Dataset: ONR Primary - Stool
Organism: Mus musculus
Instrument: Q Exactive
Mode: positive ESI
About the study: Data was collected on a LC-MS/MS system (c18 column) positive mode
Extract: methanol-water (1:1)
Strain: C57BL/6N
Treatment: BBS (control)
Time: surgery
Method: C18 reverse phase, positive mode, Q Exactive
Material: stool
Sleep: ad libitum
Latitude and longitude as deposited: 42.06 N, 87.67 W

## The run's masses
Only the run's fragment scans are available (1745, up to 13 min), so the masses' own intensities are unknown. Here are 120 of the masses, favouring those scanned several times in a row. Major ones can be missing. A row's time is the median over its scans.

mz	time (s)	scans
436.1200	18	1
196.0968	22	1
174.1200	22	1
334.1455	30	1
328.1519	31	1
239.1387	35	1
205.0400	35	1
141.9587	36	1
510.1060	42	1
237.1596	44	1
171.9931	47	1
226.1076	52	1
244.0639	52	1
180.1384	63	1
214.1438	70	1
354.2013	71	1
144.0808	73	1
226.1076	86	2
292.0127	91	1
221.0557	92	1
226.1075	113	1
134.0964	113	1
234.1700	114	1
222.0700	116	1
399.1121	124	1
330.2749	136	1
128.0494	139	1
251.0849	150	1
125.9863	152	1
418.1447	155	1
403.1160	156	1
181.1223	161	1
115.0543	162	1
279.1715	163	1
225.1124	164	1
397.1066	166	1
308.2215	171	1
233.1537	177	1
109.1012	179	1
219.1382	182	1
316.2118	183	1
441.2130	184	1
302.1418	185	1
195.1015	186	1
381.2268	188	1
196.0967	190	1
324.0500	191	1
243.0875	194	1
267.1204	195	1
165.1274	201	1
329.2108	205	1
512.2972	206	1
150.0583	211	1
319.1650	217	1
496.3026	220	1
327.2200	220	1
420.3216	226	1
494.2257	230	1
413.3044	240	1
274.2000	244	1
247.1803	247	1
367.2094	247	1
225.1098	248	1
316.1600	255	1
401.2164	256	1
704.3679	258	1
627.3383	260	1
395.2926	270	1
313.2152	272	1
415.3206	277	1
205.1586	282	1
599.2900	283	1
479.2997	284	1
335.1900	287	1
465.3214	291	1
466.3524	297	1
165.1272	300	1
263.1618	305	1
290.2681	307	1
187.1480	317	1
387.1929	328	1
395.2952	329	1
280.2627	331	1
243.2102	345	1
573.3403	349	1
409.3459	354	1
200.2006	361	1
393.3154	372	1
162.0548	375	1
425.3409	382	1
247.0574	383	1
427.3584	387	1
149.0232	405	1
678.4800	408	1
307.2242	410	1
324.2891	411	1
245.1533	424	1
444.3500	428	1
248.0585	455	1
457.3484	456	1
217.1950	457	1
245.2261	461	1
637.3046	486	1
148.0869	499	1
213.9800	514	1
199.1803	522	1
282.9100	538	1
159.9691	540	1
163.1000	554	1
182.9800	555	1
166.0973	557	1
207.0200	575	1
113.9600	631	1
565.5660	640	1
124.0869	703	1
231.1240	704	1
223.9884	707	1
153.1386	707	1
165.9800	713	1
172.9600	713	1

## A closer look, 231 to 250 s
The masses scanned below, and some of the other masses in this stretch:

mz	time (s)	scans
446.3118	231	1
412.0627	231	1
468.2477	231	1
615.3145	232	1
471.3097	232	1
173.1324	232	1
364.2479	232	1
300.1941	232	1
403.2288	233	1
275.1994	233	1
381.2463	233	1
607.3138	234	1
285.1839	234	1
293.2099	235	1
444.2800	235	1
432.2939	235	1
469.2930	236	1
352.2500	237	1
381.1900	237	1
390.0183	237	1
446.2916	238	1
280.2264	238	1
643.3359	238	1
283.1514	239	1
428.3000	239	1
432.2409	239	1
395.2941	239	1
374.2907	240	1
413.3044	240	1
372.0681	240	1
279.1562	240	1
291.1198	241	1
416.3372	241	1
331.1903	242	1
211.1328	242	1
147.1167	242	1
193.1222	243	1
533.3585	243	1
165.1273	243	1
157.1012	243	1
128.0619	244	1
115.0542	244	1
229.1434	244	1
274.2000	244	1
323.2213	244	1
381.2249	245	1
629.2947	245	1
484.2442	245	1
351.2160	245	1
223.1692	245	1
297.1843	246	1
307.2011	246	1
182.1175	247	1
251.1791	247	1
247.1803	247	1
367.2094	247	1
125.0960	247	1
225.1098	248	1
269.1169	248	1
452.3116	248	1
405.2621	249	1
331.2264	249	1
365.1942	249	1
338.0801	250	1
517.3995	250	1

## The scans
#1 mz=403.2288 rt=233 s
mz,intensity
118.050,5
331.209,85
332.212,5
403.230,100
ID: Likely formula C18H36O8 ([M+Na]+, ion C18H36NaO8+). Class: Carboxylic acids and derivatives.
Fragment ions: m/z 403.230 C18H36NaO8+ precursor; m/z 331.209 C15H32NaO6+ (C3H4O2 lost)

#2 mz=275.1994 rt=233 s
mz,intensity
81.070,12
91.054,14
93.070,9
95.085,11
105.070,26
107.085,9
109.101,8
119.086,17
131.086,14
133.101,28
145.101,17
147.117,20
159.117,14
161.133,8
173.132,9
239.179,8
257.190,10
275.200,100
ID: The ion is C18H27O2+. Class: Fatty Acyls.
Fragment ions: m/z 275.200 C18H27O2+ precursor; m/z 257.190 C18H25O+ (H2O lost); m/z 239.179 C18H23+ (2 H2O lost); m/z 173.132 C13H17+; m/z 161.133 C12H17+; m/z 159.117 C12H15+; m/z 147.117 C11H15+; m/z 145.101 C11H13+; m/z 133.101 C10H13+; m/z 131.086 C10H11+; m/z 119.086 C9H11+; m/z 109.101 C8H13+; m/z 107.085 C8H11+; m/z 105.070 C8H9+; m/z 95.085 C7H11+; m/z 93.070 C7H9+; m/z 91.054 C7H7+; m/z 81.070 C6H9+

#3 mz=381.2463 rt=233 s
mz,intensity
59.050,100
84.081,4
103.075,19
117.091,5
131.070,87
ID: Comes out with scan 1, and the two masses fit one molecule, C18H36O8, as [M+Na]+ there and [M+H]+ here. That would make the ion C18H37O8+.
Structure candidates for C18H36O8 [M+H]+, most likely first: CC(O)COC(C)COC(C)COC(C)COC(C)COC(C)C(=O)O (in silico), p=0.18; CC(O)COC(C)COC(C)COC(C)C(=O)OC(C)COC(C)CO, p=0.05; CC(O)COC(C)COC(C)COC(C)COC(C)COCCC(=O)O, p=0.03; other, p=0.74
Fragment ions: m/z 131.070 C6H11O3+; m/z 117.091 C6H13O2+; m/z 103.075 C5H11O2+; m/z 59.050 C3H7O+

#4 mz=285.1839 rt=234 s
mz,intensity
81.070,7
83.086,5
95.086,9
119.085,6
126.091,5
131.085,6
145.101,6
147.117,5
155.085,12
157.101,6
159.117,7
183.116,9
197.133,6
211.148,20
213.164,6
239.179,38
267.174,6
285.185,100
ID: The ion is C19H25O2+.
Fragment ions: m/z 285.185 C19H25O2+ precursor; m/z 267.174 C19H23O+ (H2O lost); m/z 239.179 C18H23+ (CH2O2 lost); m/z 213.164 C16H21+ (C3H4O2 lost); m/z 211.148 C16H19+ (C3H6O2 lost); m/z 197.133 C15H17+ (C4H8O2 lost); m/z 183.116 C14H15+; m/z 159.117 C12H15+; m/z 157.101 C12H13+; m/z 155.085 C12H11+; m/z 147.117 C11H15+; m/z 145.101 C11H13+; m/z 131.085 C10H11+; m/z 119.085 C9H11+; m/z 95.086 C7H11+; m/z 83.086 C6H11+; m/z 81.070 C6H9+

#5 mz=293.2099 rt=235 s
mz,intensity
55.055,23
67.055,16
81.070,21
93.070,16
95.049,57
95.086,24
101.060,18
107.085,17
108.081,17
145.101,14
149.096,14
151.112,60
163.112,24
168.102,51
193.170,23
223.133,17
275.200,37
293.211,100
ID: The ion is C18H29O3+. Class: Fatty Acyls.
Fragment ions: m/z 293.211 C18H29O3+ precursor; m/z 275.200 C18H27O2+ (H2O lost); m/z 223.133 C13H19O3+ (C5H10 lost); m/z 163.112 C11H15O+; m/z 151.112 C10H15O+; m/z 149.096 C10H13O+; m/z 145.101 C11H13+; m/z 107.085 C8H11+; m/z 101.060 C5H9O2+; m/z 95.086 C7H11+; m/z 95.049 C6H7O+; m/z 93.070 C7H9+; m/z 81.070 C6H9+; m/z 67.055 C5H7+; m/z 55.055 C4H7+

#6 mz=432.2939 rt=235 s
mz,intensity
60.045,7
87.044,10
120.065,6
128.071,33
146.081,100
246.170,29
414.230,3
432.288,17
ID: Ion formula probably C22H42NO7+. A better scan would help confirm this.
Fragment ions: m/z 246.170 C12H24NO4+; m/z 146.081 C6H12NO3+; m/z 128.071 C6H10NO2+; m/z 120.065 C4H10NO3+; m/z 87.044 C4H7O2+; m/z 60.045 C2H6NO+

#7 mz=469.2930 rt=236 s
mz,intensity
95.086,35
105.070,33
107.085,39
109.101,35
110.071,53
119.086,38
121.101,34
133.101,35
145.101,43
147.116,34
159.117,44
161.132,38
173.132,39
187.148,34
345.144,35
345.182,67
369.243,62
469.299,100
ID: Fragments with one fitting formula: 173.132 C13H17+, 161.132 C12H17+, 159.117 C12H15+, 147.116 C11H15+, 145.101 C11H13+, 133.101 C10H13+, 121.101 C9H13+, 119.086 C9H11+, 110.071 C5H8N3+, 109.101 C8H13+, 107.085 C8H11+, 105.070 C8H9+, 95.086 C7H11+.

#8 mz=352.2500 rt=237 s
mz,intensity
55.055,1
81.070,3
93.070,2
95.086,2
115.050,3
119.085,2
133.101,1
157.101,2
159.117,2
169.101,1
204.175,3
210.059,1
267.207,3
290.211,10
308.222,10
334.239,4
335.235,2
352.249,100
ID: Mass differences fit H2O to 334.239. Fragments with one fitting formula: 159.117 C12H15+, 133.101 C10H13+, 119.085 C9H11+, 115.050 C4H7N2O2+, 95.086 C7H11+, 93.070 C7H9+, 81.070 C6H9+, 55.055 C4H7+.

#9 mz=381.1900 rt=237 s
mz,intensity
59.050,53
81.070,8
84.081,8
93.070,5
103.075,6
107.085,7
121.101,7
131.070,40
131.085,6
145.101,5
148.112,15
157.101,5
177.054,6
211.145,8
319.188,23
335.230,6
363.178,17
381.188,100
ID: Fragments with one fitting formula: 157.101 C12H13+, 148.112 C10H14N+, 145.101 C11H13+, 131.085 C10H11+, 131.070 C6H11O3+, 121.101 C9H13+, 107.085 C8H11+, 103.075 C5H11O2+, 93.070 C7H9+, 84.081 C5H10N+, 81.070 C6H9+, 59.050 C3H7O+.

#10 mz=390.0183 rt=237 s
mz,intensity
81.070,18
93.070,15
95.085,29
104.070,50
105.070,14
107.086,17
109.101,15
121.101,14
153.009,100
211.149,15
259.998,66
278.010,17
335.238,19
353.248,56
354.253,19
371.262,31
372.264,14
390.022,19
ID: Likely formula C14H13N3O5S2 ([M+Na]+, ion C14H13N3NaO5S2+).

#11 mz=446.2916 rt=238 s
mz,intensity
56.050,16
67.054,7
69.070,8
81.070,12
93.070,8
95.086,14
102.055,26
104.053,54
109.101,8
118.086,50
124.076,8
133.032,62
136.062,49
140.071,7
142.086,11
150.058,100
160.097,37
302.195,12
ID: Likely formula C23H43NO5S ([M+H]+, ion C23H44NO5S+). Class: Carboxylic acids and derivatives.
Fragment ions: m/z 160.097 C7H14NO3+; m/z 150.058 C5H12NO2S+; m/z 142.086 C7H12NO2+; m/z 140.071 C7H10NO2+; m/z 133.032 C5H9O2S+; m/z 124.076 C7H10NO+; m/z 118.086 C5H12NO2+; m/z 109.101 C8H13+; m/z 104.053 C4H10NS+; m/z 102.055 C4H8NO2+; m/z 95.086 C7H11+; m/z 93.070 C7H9+; m/z 81.070 C6H9+; m/z 69.070 C5H9+; m/z 67.054 C5H7+; m/z 56.050 C3H6N+

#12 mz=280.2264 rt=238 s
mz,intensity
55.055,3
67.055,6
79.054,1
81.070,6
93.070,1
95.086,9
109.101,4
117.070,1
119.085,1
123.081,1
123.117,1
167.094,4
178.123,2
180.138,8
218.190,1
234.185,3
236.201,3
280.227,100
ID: Ion formula probably C17H30NO2+. A better scan would help confirm this.
Fragment ions: m/z 280.227 C17H30NO2+ precursor; m/z 236.201 C15H26NO+ (C2H4O lost); m/z 234.185 C15H24NO+ (C2H6O lost); m/z 218.190 C15H24N+ (C2H6O2 lost); m/z 180.138 C11H18NO+; m/z 178.123 C11H16NO+; m/z 167.094 C9H13NO2+•; m/z 123.117 C9H15+; m/z 123.081 C8H11O+; m/z 119.085 C9H11+; m/z 117.070 C9H9+; m/z 109.101 C8H13+; m/z 95.086 C7H11+; m/z 93.070 C7H9+; m/z 81.070 C6H9+; m/z 79.054 C6H7+; m/z 67.055 C5H7+; m/z 55.055 C4H7+

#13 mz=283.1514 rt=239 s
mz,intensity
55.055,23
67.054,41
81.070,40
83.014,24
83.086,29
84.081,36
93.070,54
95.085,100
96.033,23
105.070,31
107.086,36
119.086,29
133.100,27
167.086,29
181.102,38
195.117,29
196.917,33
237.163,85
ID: Fragments with one fitting formula: 133.100 C10H13+, 119.086 C9H11+, 107.086 C8H11+, 105.070 C8H9+, 95.085 C7H11+, 93.070 C7H9+, 84.081 C5H10N+, 83.086 C6H11+, 81.070 C6H9+, 67.054 C5H7+, 55.055 C4H7+.

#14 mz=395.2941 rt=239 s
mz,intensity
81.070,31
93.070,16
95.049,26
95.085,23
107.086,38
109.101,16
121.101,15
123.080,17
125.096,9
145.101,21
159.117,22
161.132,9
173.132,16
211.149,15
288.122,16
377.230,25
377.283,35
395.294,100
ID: Precursor ion composition C27H39O2+; no structure assigned.
Fragment ions: m/z 395.294 C27H39O2+ precursor; m/z 377.283 C27H37O+ (H2O lost); m/z 211.149 C16H19+; m/z 173.132 C13H17+; m/z 161.132 C12H17+; m/z 159.117 C12H15+; m/z 145.101 C11H13+; m/z 125.096 C8H13O+; m/z 123.080 C8H11O+; m/z 121.101 C9H13+; m/z 109.101 C8H13+; m/z 107.086 C8H11+; m/z 95.085 C7H11+; m/z 95.049 C6H7O+; m/z 93.070 C7H9+; m/z 81.070 C6H9+

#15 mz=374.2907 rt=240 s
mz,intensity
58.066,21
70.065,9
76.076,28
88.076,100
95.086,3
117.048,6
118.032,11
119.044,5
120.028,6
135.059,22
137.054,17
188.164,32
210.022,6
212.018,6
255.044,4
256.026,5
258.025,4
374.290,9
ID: Likely formula C20H39NO5 ([M+H]+, ion C20H40NO5+). A better scan would help confirm this.
Fragment ions: m/z 374.290 C20H40NO5+ precursor; m/z 188.164 C10H22NO2+; m/z 88.076 C4H10NO+; m/z 76.076 C3H10NO+; m/z 70.065 C4H8N+; m/z 58.066 C3H8N+

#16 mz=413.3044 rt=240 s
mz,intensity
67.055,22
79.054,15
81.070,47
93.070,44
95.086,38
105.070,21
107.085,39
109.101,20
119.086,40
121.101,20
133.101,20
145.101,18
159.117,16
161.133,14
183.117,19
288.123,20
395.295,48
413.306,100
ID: Level 4: C27H41O3+.
Fragment ions: m/z 413.306 C27H41O3+ precursor; m/z 395.295 C27H39O2+ (H2O lost); m/z 183.117 C14H15+; m/z 161.133 C12H17+; m/z 159.117 C12H15+; m/z 145.101 C11H13+; m/z 133.101 C10H13+; m/z 121.101 C9H13+; m/z 119.086 C9H11+; m/z 109.101 C8H13+; m/z 107.085 C8H11+; m/z 105.070 C8H9+; m/z 95.086 C7H11+; m/z 93.070 C7H9+; m/z 81.070 C6H9+; m/z 79.054 C6H7+; m/z 67.055 C5H7+

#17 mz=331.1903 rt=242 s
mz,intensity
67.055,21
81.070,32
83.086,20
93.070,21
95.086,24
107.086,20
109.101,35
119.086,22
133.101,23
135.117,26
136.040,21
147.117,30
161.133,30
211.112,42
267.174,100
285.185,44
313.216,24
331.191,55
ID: Likely formula C20H26O4 ([M+H]+, ion C20H27O4+).
Structure candidates for C20H26O4 [M+H]+, most likely first: 15-Hydroxy-7-oxodehydroabietic acid, CC(C)(O)c1ccc2c(c1)C(=O)CC1C(C)(C(=O)O)CCCC21C, p=0.33; C=C1C(=O)C23CCC4C(C)(C(=O)O)CCCC4(C)C2=CCC1(O)C3, p=0.09; C=C(CO)c1ccc2c(c1)C(O)CC1C(C)(C(=O)O)CCCC21C, p=0.07; C=C1C(=O)C23CC1CC=C2C1(C)CCCC(C)(C(=O)O)C1C(O)C3, p=0.04; other, p=0.47
Fragment ions: m/z 331.191 C20H27O4+ precursor; m/z 285.185 C19H25O2+ (CH2O2 lost); m/z 267.174 C19H23O+ (CH2O2 + H2O lost); m/z 211.112 C15H15O+; m/z 161.133 C12H17+; m/z 147.117 C11H15+; m/z 135.117 C10H15+; m/z 133.101 C10H13+; m/z 119.086 C9H11+; m/z 109.101 C8H13+; m/z 107.086 C8H11+; m/z 95.086 C7H11+; m/z 93.070 C7H9+; m/z 83.086 C6H11+; m/z 81.070 C6H9+; m/z 67.055 C5H7+

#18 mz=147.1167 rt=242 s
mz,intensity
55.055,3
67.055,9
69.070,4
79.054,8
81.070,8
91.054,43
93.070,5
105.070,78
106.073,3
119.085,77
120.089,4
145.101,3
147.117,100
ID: The ion is C11H15+. May be an in-source fragment.
Fragment ions: m/z 147.117 C11H15+ precursor; m/z 119.085 C9H11+ (C2H4 lost); m/z 105.070 C8H9+ (C3H6 lost); m/z 93.070 C7H9+ (C4H6 lost); m/z 91.054 C7H7+ (C4H8 lost); m/z 81.070 C6H9+ (C5H6 lost); m/z 79.054 C6H7+ (C5H8 lost); m/z 69.070 C5H9+ (C6H6 lost); m/z 67.055 C5H7+ (C6H8 lost)

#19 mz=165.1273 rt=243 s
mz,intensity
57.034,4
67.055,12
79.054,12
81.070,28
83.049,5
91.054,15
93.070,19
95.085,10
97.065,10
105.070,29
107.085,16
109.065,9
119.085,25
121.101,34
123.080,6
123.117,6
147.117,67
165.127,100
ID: The ion is C11H17O+. Class: Organooxygen compounds. May be an in-source fragment.
Fragment ions: m/z 165.127 C11H17O+ precursor; m/z 147.117 C11H15+ (H2O lost); m/z 123.117 C9H15+ (C2H2O lost); m/z 123.080 C8H11O+ (C3H6 lost); m/z 121.101 C9H13+ (C2H4O lost); m/z 119.085 C9H11+ (C2H6O lost); m/z 109.065 C7H9O+ (C4H8 lost); m/z 107.085 C8H11+ (C3H6O lost); m/z 105.070 C8H9+ (C3H8O lost); m/z 97.065 C6H9O+ (C5H8 lost); m/z 95.085 C7H11+ (C4H6O lost); m/z 93.070 C7H9+ (C4H8O lost); m/z 91.054 C7H7+ (C4H10O lost); m/z 83.049 C5H7O+ (C6H10 lost); m/z 81.070 C6H9+ (C5H8O lost); m/z 79.054 C6H7+ (C5H10O lost); m/z 67.055 C5H7+ (C6H10O lost); m/z 57.034 C3H5O+

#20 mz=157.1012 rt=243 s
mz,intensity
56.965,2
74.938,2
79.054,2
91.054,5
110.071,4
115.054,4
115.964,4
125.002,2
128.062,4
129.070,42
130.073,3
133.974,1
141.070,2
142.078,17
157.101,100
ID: The ion is C12H13+.
Fragment ions: m/z 157.101 C12H13+ precursor; m/z 142.078 C11H10+•; m/z 129.070 C10H9+ (C2H4 lost); m/z 115.054 C9H7+ (C3H6 lost); m/z 91.054 C7H7+ (C5H6 lost); m/z 79.054 C6H7+ (C6H6 lost)

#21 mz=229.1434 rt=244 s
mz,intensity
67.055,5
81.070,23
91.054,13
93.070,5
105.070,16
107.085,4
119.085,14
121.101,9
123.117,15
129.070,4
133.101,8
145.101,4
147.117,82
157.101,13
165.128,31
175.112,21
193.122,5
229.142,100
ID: [M+H]+ of C12H20O4. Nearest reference: FA 12:2;O2; the fit is partial. Only the carbons, unsaturation and extra oxygens of the chain are known. Belongs to fatty acid.
Fragment ions: m/z 229.142 C12H21O4+ precursor; m/z 193.122 C12H17O2+ (2 H2O lost); m/z 175.112 C12H15O+ (3 H2O lost); m/z 165.128 C11H17O+ (CH2O2 + H2O lost); m/z 157.101 C12H13+; m/z 147.117 C11H15+; m/z 133.101 C10H13+; m/z 129.070 C10H9+; m/z 123.117 C9H15+; m/z 121.101 C9H13+; m/z 119.085 C9H11+; m/z 107.085 C8H11+; m/z 105.070 C8H9+; m/z 93.070 C7H9+; m/z 91.054 C7H7+; m/z 81.070 C6H9+; m/z 67.055 C5H7+

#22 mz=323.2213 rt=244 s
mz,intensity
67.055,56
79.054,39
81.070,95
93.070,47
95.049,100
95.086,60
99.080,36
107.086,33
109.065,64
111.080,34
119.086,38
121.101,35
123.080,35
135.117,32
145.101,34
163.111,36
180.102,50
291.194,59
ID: Mass differences fit CH4O to 291.194. Fragments with one fitting formula: 145.101 C11H13+, 135.117 C10H15+, 123.080 C8H11O+, 121.101 C9H13+, 119.086 C9H11+, 111.080 C7H11O+, 109.065 C7H9O+, 107.086 C8H11+, 99.080 C6H11O+, 95.086 C7H11+, 95.049 C6H7O+, 93.070 C7H9+, 81.070 C6H9+, 79.054 C6H7+, 67.055 C5H7+.

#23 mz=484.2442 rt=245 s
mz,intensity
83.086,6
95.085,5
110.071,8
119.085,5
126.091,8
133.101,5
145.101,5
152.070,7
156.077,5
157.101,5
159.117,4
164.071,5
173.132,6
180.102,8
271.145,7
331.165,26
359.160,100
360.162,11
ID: The ion is C26H34N3O6+. Class: Tetrapyrroles and derivatives.
Fragment ions: m/z 359.160 C19H23N2O5+; m/z 331.165 C18H23N2O4+; m/z 271.145 C16H19N2O2+; m/z 180.102 C10H14NO2+; m/z 173.132 C13H17+; m/z 164.071 C9H10NO2+; m/z 159.117 C12H15+; m/z 157.101 C12H13+; m/z 156.077 C6H10N3O2+; m/z 152.070 C8H10NO2+; m/z 145.101 C11H13+; m/z 133.101 C10H13+; m/z 126.091 C7H12NO+; m/z 119.085 C9H11+; m/z 110.071 C5H8N3+; m/z 95.085 C7H11+; m/z 83.086 C6H11+

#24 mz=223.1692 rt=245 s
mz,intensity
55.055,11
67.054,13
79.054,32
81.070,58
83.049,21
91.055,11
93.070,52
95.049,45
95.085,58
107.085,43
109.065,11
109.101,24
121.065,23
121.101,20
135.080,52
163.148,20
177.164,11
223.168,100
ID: The ion is C14H23O2+.
Fragment ions: m/z 223.168 C14H23O2+ precursor; m/z 177.164 C13H21+ (CH2O2 lost); m/z 163.148 C12H19+ (C2H4O2 lost); m/z 135.080 C9H11O+ (C5H12O lost); m/z 121.101 C9H13+; m/z 121.065 C8H9O+; m/z 109.101 C8H13+; m/z 109.065 C7H9O+; m/z 107.085 C8H11+; m/z 95.085 C7H11+; m/z 95.049 C6H7O+; m/z 93.070 C7H9+; m/z 91.055 C7H7+; m/z 83.049 C5H7O+; m/z 81.070 C6H9+; m/z 79.054 C6H7+; m/z 67.054 C5H7+; m/z 55.055 C4H7+

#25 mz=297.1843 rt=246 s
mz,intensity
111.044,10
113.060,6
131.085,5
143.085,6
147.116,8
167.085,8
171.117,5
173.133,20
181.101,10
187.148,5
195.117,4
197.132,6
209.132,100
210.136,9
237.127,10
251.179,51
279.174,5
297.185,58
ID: Likely formula C20H24O2 ([M+H]+, ion C20H25O2+).
Structure candidates for C20H24O2 [M+H]+, most likely first: CC(C)c1ccc2c(c1)CCC1C3=C(CCC21C)C(=O)OC3, p=0.44; other, p=0.56
Fragment ions: m/z 297.185 C20H25O2+ precursor; m/z 279.174 C20H23O+ (H2O lost); m/z 251.179 C19H23+ (CH2O2 lost); m/z 237.127 C17H17O+ (C3H8O lost); m/z 209.132 C16H17+ (C4H8O2 lost); m/z 197.132 C15H17+; m/z 195.117 C15H15+; m/z 187.148 C14H19+; m/z 181.101 C14H13+; m/z 173.133 C13H17+; m/z 171.117 C13H15+; m/z 167.085 C13H11+; m/z 147.116 C11H15+; m/z 143.085 C11H11+; m/z 131.085 C10H11+; m/z 113.060 C6H9O2+; m/z 111.044 C6H7O2+

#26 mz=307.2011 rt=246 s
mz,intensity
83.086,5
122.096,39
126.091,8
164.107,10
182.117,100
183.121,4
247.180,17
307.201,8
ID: Ion formula probably C17H27N2O3+.
Fragment ions: m/z 307.201 C17H27N2O3+ precursor; m/z 247.180 C15H23N2O+ (C2H4O2 lost); m/z 182.117 C10H16NO2+; m/z 164.107 C10H14NO+; m/z 126.091 C7H12NO+; m/z 122.096 C8H12N+; m/z 83.086 C6H11+

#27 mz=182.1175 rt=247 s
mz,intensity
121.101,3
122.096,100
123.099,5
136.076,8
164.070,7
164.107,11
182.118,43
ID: The ion is C10H16NO2+.
Fragment ions: m/z 182.118 C10H16NO2+ precursor; m/z 164.107 C10H14NO+ (H2O lost); m/z 136.076 C8H10NO+ (C2H6O lost); m/z 122.096 C8H12N+ (C2H4O2 lost)

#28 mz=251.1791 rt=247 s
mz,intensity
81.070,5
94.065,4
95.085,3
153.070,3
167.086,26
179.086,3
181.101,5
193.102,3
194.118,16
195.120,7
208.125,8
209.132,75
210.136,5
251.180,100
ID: The ion is C19H23+.
Fragment ions: m/z 251.180 C19H23+ precursor; m/z 209.132 C16H17+ (C3H6 lost); m/z 208.125 C16H16+•; m/z 181.101 C14H13+ (C5H10 lost); m/z 167.086 C13H11+ (C6H12 lost); m/z 95.085 C7H11+; m/z 81.070 C6H9+

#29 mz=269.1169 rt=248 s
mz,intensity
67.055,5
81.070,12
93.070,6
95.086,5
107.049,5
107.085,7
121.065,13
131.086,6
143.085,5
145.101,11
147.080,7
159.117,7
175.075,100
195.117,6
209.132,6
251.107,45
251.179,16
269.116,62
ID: The ion is C17H17O3+.
Fragment ions: m/z 269.116 C17H17O3+ precursor; m/z 251.107 C17H15O2+ (H2O lost); m/z 195.117 C15H15+ (C2H2O3 lost); m/z 175.075 C11H11O2+ (C6H6O lost); m/z 147.080 C10H11O+; m/z 145.101 C11H13+; m/z 143.085 C11H11+; m/z 131.086 C10H11+; m/z 121.065 C8H9O+; m/z 107.085 C8H11+; m/z 107.049 C7H7O+; m/z 95.086 C7H11+; m/z 93.070 C7H9+; m/z 81.070 C6H9+; m/z 67.055 C5H7+

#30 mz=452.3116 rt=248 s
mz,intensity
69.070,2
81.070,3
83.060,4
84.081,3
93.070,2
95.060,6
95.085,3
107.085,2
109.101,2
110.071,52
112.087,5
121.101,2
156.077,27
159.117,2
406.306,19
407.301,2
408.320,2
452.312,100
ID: Likely formula C24H41N3O5 ([M+H]+, ion C24H42N3O5+).
Structure candidates for C24H41N3O5 [M+H]+, most likely first: O=C(O)CCCCCCCCCCCCCCCCC(=O)NC(Cc1cnc[nH]1)C(=O)O (in silico), p=0.09; O=C(CCCCCCCC1OC1CCCCCCCCO)NC(Cc1cnc[nH]1)C(=O)O (in silico), p=0.05; other, p=0.86
Fragment ions: m/z 452.312 C24H42N3O5+ precursor; m/z 408.320 C23H42N3O3+ (CO2 lost); m/z 406.306 C23H40N3O3+ (CH2O2 lost); m/z 159.117 C12H15+; m/z 156.077 C6H10N3O2+; m/z 112.087 C5H10N3+; m/z 110.071 C5H8N3+; m/z 95.085 C7H11+; m/z 95.060 C5H7N2+; m/z 84.081 C5H10N+; m/z 83.060 C4H7N2+; m/z 81.070 C6H9+

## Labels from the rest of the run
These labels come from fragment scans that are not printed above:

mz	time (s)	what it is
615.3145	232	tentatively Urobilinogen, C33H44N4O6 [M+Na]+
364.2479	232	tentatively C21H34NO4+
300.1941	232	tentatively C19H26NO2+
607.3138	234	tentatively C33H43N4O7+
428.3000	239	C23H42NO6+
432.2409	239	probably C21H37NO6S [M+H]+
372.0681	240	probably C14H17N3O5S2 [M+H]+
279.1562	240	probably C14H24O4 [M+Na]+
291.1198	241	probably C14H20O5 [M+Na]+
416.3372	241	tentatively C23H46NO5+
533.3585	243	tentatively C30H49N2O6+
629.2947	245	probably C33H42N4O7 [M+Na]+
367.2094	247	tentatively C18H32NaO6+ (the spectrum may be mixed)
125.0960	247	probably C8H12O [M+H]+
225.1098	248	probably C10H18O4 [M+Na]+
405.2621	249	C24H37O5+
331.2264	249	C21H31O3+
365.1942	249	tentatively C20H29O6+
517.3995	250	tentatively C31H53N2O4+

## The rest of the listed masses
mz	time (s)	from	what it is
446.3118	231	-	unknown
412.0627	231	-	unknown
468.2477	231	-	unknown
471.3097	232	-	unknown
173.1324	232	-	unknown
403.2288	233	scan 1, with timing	probably [M+Na]+ of the molecule that gives 381.2463 (C18H36O8)
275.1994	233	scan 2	C18H27O2+
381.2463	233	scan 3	probably C18H36O8 [M+H]+
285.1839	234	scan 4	C19H25O2+
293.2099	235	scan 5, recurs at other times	C18H29O3+ (perhaps background, or a peak's tail)
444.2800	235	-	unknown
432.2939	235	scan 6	tentatively C22H42NO7+
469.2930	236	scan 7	unknown
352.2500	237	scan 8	unknown
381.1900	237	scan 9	unknown
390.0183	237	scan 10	probably C14H13N3O5S2 [M+Na]+
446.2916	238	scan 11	probably C23H43NO5S [M+H]+
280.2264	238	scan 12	tentatively C17H30NO2+
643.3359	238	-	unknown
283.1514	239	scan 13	unknown
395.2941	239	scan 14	C27H39O2+
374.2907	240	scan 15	probably C20H39NO5 [M+H]+
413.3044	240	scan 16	C27H41O3+
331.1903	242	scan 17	probably C20H26O4 [M+H]+
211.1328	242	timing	probably [M+H-H2O]+ of the molecule that gives 229.1434 (tentatively FA 12:2;O2 or an isomer)
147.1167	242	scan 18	C11H15+
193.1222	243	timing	probably [M+H-2H2O]+ of the molecule that gives 229.1434 (tentatively FA 12:2;O2 or an isomer)
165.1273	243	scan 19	C11H17O+
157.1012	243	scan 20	C12H13+
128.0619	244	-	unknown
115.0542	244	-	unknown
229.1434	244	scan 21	tentatively FA 12:2;O2 or an isomer, C12H20O4 [M+H]+
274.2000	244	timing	probably [M+NH4]+ of the molecule that gives 279.1562 (C14H24O4)
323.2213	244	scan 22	unknown
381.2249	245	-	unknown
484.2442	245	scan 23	C26H34N3O6+
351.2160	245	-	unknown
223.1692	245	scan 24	C14H23O2+
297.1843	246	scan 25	probably C20H24O2 [M+H]+
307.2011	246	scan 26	tentatively C17H27N2O3+
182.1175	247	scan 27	C10H16NO2+
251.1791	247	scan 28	C19H23+
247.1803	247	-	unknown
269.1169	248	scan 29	C17H17O3+
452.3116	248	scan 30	probably C24H41N3O5 [M+H]+
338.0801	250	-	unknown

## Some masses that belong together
- At 233 s, 2 masses probably come from one molecule, C18H36O8: 381.2463 [M+H]+ and 403.2288 [M+Na]+.
- At 240 s, 2 masses probably come from one molecule, C14H24O4: 279.1562 [M+Na]+ and 274.2000 [M+NH4]+.
- At 244 s, 3 masses probably come from one molecule, tentatively FA 12:2;O2 or an isomer (C12H20O4): 229.1434 [M+H]+, 211.1328 [M+H-H2O]+ and 193.1222 [M+H-2H2O]+.